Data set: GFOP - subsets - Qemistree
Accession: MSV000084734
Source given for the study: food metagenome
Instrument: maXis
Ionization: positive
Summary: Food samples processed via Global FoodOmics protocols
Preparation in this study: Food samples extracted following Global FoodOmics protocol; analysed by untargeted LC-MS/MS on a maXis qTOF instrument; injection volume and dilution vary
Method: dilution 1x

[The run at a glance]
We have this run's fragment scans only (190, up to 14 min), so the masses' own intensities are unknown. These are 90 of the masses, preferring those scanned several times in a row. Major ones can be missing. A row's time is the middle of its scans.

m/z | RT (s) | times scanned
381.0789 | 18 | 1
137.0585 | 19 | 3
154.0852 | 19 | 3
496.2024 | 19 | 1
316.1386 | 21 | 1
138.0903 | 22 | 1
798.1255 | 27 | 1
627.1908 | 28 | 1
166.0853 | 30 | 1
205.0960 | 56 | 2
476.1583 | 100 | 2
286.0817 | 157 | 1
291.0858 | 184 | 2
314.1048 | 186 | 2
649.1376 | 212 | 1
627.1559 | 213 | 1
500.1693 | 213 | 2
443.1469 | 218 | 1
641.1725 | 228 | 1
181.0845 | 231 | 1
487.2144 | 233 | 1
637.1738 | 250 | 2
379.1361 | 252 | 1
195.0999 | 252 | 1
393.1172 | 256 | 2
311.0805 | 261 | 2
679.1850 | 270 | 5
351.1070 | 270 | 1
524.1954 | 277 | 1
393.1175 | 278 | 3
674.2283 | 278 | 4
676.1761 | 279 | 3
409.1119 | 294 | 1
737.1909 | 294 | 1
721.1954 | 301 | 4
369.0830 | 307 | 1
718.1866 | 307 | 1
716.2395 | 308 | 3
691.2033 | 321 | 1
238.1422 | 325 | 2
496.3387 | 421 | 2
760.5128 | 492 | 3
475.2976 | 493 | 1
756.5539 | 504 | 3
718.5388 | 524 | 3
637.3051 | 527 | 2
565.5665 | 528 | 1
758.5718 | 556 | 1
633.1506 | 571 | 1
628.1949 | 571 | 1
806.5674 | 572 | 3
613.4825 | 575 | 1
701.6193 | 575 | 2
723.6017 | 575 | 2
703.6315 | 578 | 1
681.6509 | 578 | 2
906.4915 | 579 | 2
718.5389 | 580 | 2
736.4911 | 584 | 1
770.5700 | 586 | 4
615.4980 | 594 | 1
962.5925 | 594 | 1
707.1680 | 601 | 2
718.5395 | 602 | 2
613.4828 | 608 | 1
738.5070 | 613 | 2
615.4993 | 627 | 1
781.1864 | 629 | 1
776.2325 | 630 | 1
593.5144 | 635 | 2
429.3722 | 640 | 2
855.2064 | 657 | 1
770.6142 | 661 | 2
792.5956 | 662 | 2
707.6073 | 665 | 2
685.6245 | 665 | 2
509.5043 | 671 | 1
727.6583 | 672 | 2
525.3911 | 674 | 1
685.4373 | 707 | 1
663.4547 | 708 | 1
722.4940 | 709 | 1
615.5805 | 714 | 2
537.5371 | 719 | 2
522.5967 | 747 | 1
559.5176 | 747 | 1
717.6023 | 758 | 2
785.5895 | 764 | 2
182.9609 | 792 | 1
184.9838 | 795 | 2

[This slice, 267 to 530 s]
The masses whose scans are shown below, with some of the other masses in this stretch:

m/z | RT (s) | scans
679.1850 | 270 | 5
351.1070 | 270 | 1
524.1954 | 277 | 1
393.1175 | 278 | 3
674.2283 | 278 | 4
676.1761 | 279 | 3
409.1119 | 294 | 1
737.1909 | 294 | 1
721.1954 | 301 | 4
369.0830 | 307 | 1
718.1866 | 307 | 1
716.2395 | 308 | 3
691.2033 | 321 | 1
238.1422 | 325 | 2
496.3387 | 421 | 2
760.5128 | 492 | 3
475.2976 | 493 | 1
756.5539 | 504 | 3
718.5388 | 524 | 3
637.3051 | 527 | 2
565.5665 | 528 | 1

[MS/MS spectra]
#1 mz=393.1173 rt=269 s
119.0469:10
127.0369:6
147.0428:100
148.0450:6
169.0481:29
Ion formula probably C19H21O9+. Estimated probability 0.83.
Peaks:
- 119.0469: C8H7O+
- 127.0369: C6H7O3+
- 147.0428: C9H7O2+
- 169.0481: C8H9O4+

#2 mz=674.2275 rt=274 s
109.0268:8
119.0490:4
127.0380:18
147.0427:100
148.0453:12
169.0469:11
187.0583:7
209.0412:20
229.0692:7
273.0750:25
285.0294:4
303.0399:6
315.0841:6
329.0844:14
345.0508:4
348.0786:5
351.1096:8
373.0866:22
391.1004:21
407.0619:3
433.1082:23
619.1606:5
[M+NH4]+ of C29H36O17; a weak lead is CC(=O)OCC1OC(OC2(COC(C)=O)OC(CO)C(O)C2OC(=O)C=Cc2ccc(O)cc2)C(OC(C)=O)C(OC(C)=O)C1O or something close to it. Estimated probability 0.51. Likely class: Carboxylic acids and derivatives.
Peaks:
- 109.0268: C6H5O2+
- 119.0490: C8H7O+
- 127.0380: C6H7O3+
- 147.0427: C9H7O2+
- 169.0469: C8H9O4+
- 187.0583: C8H11O5+
- 209.0412: C10H9O5+
- 229.0692: C10H13O6+
- 273.0750: C15H13O5+
- 315.0841: C17H15O6+
- 329.0844: C14H17O9+
- 351.1096: C10H23O13+
- 373.0866: C19H17O8+
- 391.1004: C19H19O9+
- 433.1082: C21H21O10+

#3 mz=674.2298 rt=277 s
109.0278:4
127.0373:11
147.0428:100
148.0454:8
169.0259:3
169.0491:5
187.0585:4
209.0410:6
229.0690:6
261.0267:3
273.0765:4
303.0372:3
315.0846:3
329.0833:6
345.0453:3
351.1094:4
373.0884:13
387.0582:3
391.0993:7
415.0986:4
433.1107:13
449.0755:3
[M+NH4]+ of C29H36O17; a weak lead is CC(=O)OCC1OC(OC2(COC(C)=O)OC(CO)C(O)C2OC(=O)C=Cc2ccc(O)cc2)C(OC(C)=O)C(OC(C)=O)C1O or something close to it. Estimated probability 0.51. Likely class: Carboxylic acids and derivatives.
Peaks:
- 109.0278: C6H5O2+
- 127.0373: C6H7O3+
- 147.0428: C9H7O2+
- 169.0491: C8H9O4+
- 187.0585: C8H11O5+
- 209.0410: C10H9O5+
- 229.0690: C10H13O6+
- 329.0833: C14H17O9+
- 373.0884: C19H17O8+
- 391.0993: C19H19O9+
- 433.1107: C21H21O10+

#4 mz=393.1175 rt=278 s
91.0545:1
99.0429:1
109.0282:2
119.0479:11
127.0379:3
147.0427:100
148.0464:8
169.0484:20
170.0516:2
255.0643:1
Ion formula probably C19H21O9+. Estimated probability 0.83.
Peaks:
- 119.0479: C8H7O+
- 147.0427: C9H7O2+
- 169.0484: C8H9O4+

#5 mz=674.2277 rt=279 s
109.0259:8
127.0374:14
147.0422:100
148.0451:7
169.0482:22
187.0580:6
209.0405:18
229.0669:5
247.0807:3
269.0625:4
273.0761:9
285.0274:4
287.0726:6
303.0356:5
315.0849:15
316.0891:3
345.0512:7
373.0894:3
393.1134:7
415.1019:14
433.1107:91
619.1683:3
[M+NH4]+ of C29H36O17; a weak lead is CC(=O)OCC1OC(OC2(COC(C)=O)OC(CO)C(O)C2OC(=O)C=Cc2ccc(O)cc2)C(OC(C)=O)C(OC(C)=O)C1O or something close to it. Estimated probability 0.51. Likely class: Carboxylic acids and derivatives.
Peaks:
- 109.0259: C6H5O2+
- 127.0374: C6H7O3+
- 147.0422: C9H7O2+
- 169.0482: C8H9O4+
- 187.0580: C8H11O5+
- 229.0669: C10H13O6+
- 269.0625: C12H13O7+
- 287.0726: C12H15O8+
- 315.0849: C17H15O6+
- 393.1134: C19H21O9+
- 415.1019: C14H23O14+
- 433.1107: C21H21O10+

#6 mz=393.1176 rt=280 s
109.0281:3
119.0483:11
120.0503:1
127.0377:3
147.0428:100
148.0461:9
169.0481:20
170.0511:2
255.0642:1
Ion formula probably C19H21O9+. Estimated probability 0.83.
Peaks:
- 119.0483: C8H7O+
- 147.0428: C9H7O2+
- 169.0481: C8H9O4+

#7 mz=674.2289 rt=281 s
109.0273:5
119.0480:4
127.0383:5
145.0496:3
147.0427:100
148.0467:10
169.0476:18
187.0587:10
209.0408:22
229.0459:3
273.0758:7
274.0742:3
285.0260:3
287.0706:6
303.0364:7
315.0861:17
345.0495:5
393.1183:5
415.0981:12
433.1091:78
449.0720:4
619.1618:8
[M+NH4]+ of C29H36O17; a weak lead is CC(=O)OCC1OC(OC2(COC(C)=O)OC(CO)C(O)C2OC(=O)C=Cc2ccc(O)cc2)C(OC(C)=O)C(OC(C)=O)C1O or something close to it. Estimated probability 0.51. Likely class: Carboxylic acids and derivatives.
Peaks:
- 109.0273: C6H5O2+
- 127.0383: C6H7O3+
- 147.0427: C9H7O2+
- 169.0476: C8H9O4+
- 187.0587: C8H11O5+
- 209.0408: C10H9O5+
- 273.0758: C15H13O5+
- 315.0861: C17H15O6+
- 433.1091: C21H21O10+
- 449.0720: C13H21O17+

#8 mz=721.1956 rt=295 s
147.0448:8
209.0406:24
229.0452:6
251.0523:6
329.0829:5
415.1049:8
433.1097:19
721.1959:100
[M+Na]+ of C31H38O18; a weak lead is CC(=O)OCC1OC(OC2(COC(C)=O)OC(COC(C)=O)C(O)C2OC(=O)C=Cc2ccc(O)cc2)C(OC(C)=O)C(OC(C)=O)C1O or something close to it. Estimated probability 0.51. Likely class: Carboxylic acids and derivatives.
Peaks:
- 209.0406: C8H10NaO5+
- 229.0452: C11H10NaO4+
- 721.1959: precursor
Possible structures for C31H38O18 [M+Na]+ (probability):
- 6% CC(=O)OCC1OC(OC2(COC(C)=O)OC(COC(C)=O)C(O)C2OC(=O)C=Cc2ccc(O)cc2)C(OC(C)=O)C(OC(C)=O)C1O
- 5% CC(=O)OCC1OC(OC2(CO)OC(COC(C)=O)C(OC(C)=O)C2OC(=O)C=Cc2ccc(O)cc2)C(O)C(OC(C)=O)C1OC(C)=O
- 89% none of these

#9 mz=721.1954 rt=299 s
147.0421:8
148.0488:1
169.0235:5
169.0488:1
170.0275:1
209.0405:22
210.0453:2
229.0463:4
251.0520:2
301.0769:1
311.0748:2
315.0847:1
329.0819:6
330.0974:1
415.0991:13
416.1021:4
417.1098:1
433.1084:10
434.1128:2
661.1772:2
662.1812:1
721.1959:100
[M+Na]+ of C31H38O18; a weak lead is CC(=O)OCC1OC(OC2(COC(C)=O)OC(COC(C)=O)C(O)C2OC(=O)C=Cc2ccc(O)cc2)C(OC(C)=O)C(OC(C)=O)C1O or something close to it. Estimated probability 0.51. Likely class: Carboxylic acids and derivatives.
Peaks:
- 169.0235: C9H6NaO2+
- 169.0488: C8H9O4+
- 209.0405: C8H10NaO5+
- 417.1098: C19H22NaO9+
- 661.1772: C31H33O16+
- 721.1959: precursor
Possible structures for C31H38O18 [M+Na]+ (probability):
- 6% CC(=O)OCC1OC(OC2(COC(C)=O)OC(COC(C)=O)C(O)C2OC(=O)C=Cc2ccc(O)cc2)C(OC(C)=O)C(OC(C)=O)C1O
- 5% CC(=O)OCC1OC(OC2(CO)OC(COC(C)=O)C(OC(C)=O)C2OC(=O)C=Cc2ccc(O)cc2)C(O)C(OC(C)=O)C1OC(C)=O
- 89% none of these

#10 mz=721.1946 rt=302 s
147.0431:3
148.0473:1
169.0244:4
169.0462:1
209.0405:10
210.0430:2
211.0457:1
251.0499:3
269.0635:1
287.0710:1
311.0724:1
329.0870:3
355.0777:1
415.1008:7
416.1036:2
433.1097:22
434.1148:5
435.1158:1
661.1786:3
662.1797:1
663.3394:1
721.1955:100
[M+Na]+ of C31H38O18; a weak lead is CC(=O)OCC1OC(OC2(COC(C)=O)OC(COC(C)=O)C(O)C2OC(=O)C=Cc2ccc(O)cc2)C(OC(C)=O)C(OC(C)=O)C1O or something close to it. Estimated probability 0.51. Likely class: Carboxylic acids and derivatives.
Peaks:
- 147.0431: C9H7O2+
- 169.0244: C9H6NaO2+
- 169.0462: C6H10NaO4+
- 209.0405: C8H10NaO5+
- 329.0870: C14H17O9+
- 661.1786: C31H33O16+
- 721.1955: precursor
Possible structures for C31H38O18 [M+Na]+ (probability):
- 6% CC(=O)OCC1OC(OC2(COC(C)=O)OC(COC(C)=O)C(O)C2OC(=O)C=Cc2ccc(O)cc2)C(OC(C)=O)C(OC(C)=O)C1O
- 5% CC(=O)OCC1OC(OC2(CO)OC(COC(C)=O)C(OC(C)=O)C2OC(=O)C=Cc2ccc(O)cc2)C(O)C(OC(C)=O)C1OC(C)=O
- 89% none of these

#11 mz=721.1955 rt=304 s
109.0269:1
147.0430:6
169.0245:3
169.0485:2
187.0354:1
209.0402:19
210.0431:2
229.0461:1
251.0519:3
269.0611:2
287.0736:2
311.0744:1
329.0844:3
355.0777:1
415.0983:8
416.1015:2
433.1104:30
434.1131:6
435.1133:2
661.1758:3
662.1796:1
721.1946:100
[M+Na]+ of C31H38O18; a weak lead is CC(=O)OCC1OC(OC2(COC(C)=O)OC(COC(C)=O)C(O)C2OC(=O)C=Cc2ccc(O)cc2)C(OC(C)=O)C(OC(C)=O)C1O or something close to it. Estimated probability 0.51. Likely class: Carboxylic acids and derivatives.
Peaks:
- 147.0430: C9H7O2+
- 169.0245: C9H6NaO2+
- 169.0485: C8H9O4+
- 209.0402: C8H10NaO5+
- 721.1946: precursor
Possible structures for C31H38O18 [M+Na]+ (probability):
- 6% CC(=O)OCC1OC(OC2(COC(C)=O)OC(COC(C)=O)C(O)C2OC(=O)C=Cc2ccc(O)cc2)C(OC(C)=O)C(OC(C)=O)C1O
- 5% CC(=O)OCC1OC(OC2(CO)OC(COC(C)=O)C(OC(C)=O)C2OC(=O)C=Cc2ccc(O)cc2)C(O)C(OC(C)=O)C1OC(C)=O
- 89% none of these

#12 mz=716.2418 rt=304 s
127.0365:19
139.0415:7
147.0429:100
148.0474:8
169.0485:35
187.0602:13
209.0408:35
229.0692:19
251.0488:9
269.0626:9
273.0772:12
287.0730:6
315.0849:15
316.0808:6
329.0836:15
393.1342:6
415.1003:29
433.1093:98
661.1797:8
Likely formula C31H38O18 ([M+NH4]+, ion C31H42NO18+). Estimated probability 0.72.
Peaks:
- 127.0365: C6H7O3+
- 147.0429: C9H7O2+
- 169.0485: C8H9O4+
- 187.0602: C8H11O5+
- 209.0408: C10H9O5+
- 229.0692: C10H13O6+
- 269.0626: C12H13O7+
- 287.0730: C12H15O8+
- 315.0849: C17H15O6+
- 316.0808: C16H14NO6+
- 329.0836: C14H17O9+
- 415.1003: C21H19O9+
- 433.1093: C21H21O10+

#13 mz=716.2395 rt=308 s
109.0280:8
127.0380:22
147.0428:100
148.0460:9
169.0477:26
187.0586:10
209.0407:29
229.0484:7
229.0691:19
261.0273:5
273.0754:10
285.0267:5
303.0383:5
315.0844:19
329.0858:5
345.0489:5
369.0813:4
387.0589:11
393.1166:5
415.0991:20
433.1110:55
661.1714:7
Likely formula C31H38O18 ([M+NH4]+, ion C31H42NO18+). Estimated probability 0.70.
Peaks:
- 109.0280: C6H5O2+
- 127.0380: C6H7O3+
- 147.0428: C9H7O2+
- 169.0477: C8H9O4+
- 187.0586: C8H11O5+
- 209.0407: C10H9O5+
- 229.0484: C13H9O4+
- 229.0691: C10H13O6+
- 273.0754: C15H13O5+
- 315.0844: C17H15O6+
- 329.0858: C14H17O9+
- 393.1166: C19H21O9+
- 415.0991: C21H19O9+
- 433.1110: C21H21O10+

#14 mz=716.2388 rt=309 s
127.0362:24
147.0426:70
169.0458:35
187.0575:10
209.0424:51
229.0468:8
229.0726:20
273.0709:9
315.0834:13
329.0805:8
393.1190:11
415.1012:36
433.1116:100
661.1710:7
Likely formula C31H38O18 ([M+NH4]+, ion C31H42NO18+). Estimated probability 0.72.
Peaks:
- 147.0426: C9H7O2+
- 187.0575: C8H11O5+
- 209.0424: C10H9O5+
- 229.0468: C13H9O4+
- 273.0709: C15H13O5+
- 315.0834: C17H15O6+
- 329.0805: C21H13O4+

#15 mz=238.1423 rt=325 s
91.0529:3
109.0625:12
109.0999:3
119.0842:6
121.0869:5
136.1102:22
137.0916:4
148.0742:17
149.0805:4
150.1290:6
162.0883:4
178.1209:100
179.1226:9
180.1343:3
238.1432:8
Likely formula C13H19NO3 ([M+H]+, ion C13H20NO3+). Estimated probability 0.85.
Peaks:
- 109.0625: C7H9O+
- 119.0842: C9H11+
- 136.1102: C9H14N+
- 148.0742: C9H10NO+ (C4H10O2 lost)
- 178.1209: C11H16NO+ (C2H4O2 lost)
- 238.1432: precursor

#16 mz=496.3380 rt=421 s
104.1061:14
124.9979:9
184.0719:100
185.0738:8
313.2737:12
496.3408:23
LPC 16:0, C24H50NO7P, [M+H]+; lysophosphatidylcholine by its class-specific fragments.
Peaks:
- 104.1061: C5H14NO+
- 124.9979: C2H6O4P+
- 184.0719: C5H15NO4P+
- 496.3408: precursor

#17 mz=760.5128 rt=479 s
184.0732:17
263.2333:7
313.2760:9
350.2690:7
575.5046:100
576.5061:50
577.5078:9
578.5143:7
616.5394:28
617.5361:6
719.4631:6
Fragments are those of a phosphatidylserine. Mass fits PS 34:2, C40H74NO10P, as [M+H]+.
Peaks:
- 263.2333: C18H31O+
- 350.2690: C21H36NO3+
- 575.5046: C37H67O4+
- 617.5361: C36H73O7+

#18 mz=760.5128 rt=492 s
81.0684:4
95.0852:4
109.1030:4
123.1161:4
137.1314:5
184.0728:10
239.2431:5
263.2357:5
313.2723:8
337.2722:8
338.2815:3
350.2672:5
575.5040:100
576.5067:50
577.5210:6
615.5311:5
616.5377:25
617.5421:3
PS 34:2, C40H74NO10P, [M+H]+; phosphatidylserine by its class-specific fragments.
Peaks:
- 81.0684: C6H9+
- 137.1314: C10H17+
- 263.2357: C18H31O+
- 313.2723: C19H37O3+
- 337.2722: C21H37O3+
- 350.2672: C21H36NO3+
- 575.5040: C37H67O4+
- 577.5210: C37H69O4+

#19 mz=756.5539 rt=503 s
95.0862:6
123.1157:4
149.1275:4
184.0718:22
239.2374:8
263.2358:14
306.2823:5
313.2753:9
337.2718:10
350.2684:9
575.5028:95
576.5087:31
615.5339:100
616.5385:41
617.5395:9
Composition C42H79NO8P+; not identified further. Estimated probability 0.94. Likely class: Glycerophospholipids.
Peaks:
- 95.0862: C7H11+
- 123.1157: C9H15+
- 184.0718: C5H15NO4P+
- 239.2374: C16H31O+
- 263.2358: C18H31O+
- 337.2718: C21H37O3+
- 350.2684: C21H36NO3+
- 575.5028: C37H67O4+
- 615.5339: C40H71O4+

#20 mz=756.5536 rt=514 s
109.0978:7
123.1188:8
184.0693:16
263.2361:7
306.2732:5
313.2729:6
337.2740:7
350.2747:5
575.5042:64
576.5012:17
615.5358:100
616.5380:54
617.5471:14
Composition C42H79NO8P+; not identified further. Estimated probability 0.94. Likely class: Glycerophospholipids.
Peaks:
- 263.2361: C18H31O+
- 313.2729: C19H37O3+
- 575.5042: C37H67O4+
- 615.5358: C40H71O4+
- 616.5380: C36H75NO4P+
- 617.5471: C40H73O4+

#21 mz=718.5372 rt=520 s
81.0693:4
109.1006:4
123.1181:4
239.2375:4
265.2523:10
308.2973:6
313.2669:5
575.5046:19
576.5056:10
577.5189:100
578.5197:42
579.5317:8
PE 34:1, C39H76NO8P, [M+H]+; phosphatidylethanolamine by its class-specific fragments. Only the total of carbons and double bonds is known.
Peaks:
- 81.0693: C6H9+
- 239.2375: C16H31O+
- 265.2523: C18H33O+
- 575.5046: C37H67O4+
- 576.5056: C33H71NO4P+
- 577.5189: C37H69O4+
- 579.5317: C37H71O4+

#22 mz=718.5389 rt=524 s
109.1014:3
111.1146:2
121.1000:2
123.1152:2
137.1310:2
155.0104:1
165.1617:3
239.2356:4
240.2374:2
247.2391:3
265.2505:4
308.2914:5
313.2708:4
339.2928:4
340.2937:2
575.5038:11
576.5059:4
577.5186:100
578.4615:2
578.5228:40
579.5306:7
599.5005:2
Level 3: PE 34:1 | C39H76NO8P | [M+H]+.
Peaks:
- 239.2356: C16H31O+
- 265.2505: C18H33O+
- 308.2914: C20H38NO+
- 575.5038: C37H67O4+
- 577.5186: C37H69O4+
- 579.5306: C37H71O4+

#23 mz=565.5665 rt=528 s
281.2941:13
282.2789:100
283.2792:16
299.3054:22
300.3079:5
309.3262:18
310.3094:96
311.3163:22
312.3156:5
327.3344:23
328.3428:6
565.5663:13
[M+H]+ of C36H72N2O2; a weak lead is N-[2-(hexadecanoylamino)ethyl]octadecanamide, CCCCCCCCCCCCCCCCCC(=O)NCCNC(=O)CCCCCCCCCCCCCCC or something close to it. Estimated probability 0.52. Likely class: Fatty Acyls.
Peaks:
- 281.2941: C18H37N2+
- 282.2789: C18H36NO+
- 299.3054: C18H39N2O+
- 309.3262: C20H41N2+
- 310.3094: C20H40NO+
- 327.3344: C20H43N2O+
- 565.5663: precursor
Possible structures for C36H72N2O2 [M+H]+ (probability):
- 43% N-[2-(hexadecanoylamino)ethyl]octadecanamide, CCCCCCCCCCCCCCCCCC(=O)NCCNC(=O)CCCCCCCCCCCCCCC
- 57% none of these

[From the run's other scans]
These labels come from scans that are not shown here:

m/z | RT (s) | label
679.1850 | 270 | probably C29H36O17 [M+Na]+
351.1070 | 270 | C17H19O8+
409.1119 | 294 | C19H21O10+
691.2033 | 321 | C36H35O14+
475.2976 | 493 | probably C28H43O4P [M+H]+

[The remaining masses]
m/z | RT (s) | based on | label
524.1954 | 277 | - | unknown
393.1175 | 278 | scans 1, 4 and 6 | tentatively C19H21O9+
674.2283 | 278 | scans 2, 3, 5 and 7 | tentatively CC(=O)OCC1OC(OC2(COC(C)=O)OC(CO)C(O)C2OC(=O)C=Cc2ccc(O)cc2)C(OC(C)=O)C(OC(C)=O)C1O or an isomer, C29H36O17 [M+NH4]+
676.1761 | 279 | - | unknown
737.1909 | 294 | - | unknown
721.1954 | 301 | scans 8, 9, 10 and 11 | tentatively CC(=O)OCC1OC(OC2(COC(C)=O)OC(COC(C)=O)C(O)C2OC(=O)C=Cc2ccc(O)cc2)C(OC(C)=O)C(OC(C)=O)C1O or an isomer, C31H38O18 [M+Na]+
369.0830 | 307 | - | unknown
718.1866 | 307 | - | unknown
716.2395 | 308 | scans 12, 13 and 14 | probably C31H38O18 [M+NH4]+
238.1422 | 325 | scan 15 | probably C13H19NO3 [M+H]+
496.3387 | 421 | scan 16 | LPC 16:0, C24H50NO7P [M+H]+
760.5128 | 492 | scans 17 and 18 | PS 34:2, C40H74NO10P [M+H]+
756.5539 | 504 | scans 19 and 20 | C42H79NO8P+
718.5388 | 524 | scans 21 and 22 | PE 34:1, C39H76NO8P [M+H]+
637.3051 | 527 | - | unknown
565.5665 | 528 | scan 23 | tentatively N-[2-(hexadecanoylamino)ethyl]octadecanamide or an isomer, C36H72N2O2 [M+H]+, usually a lab contaminant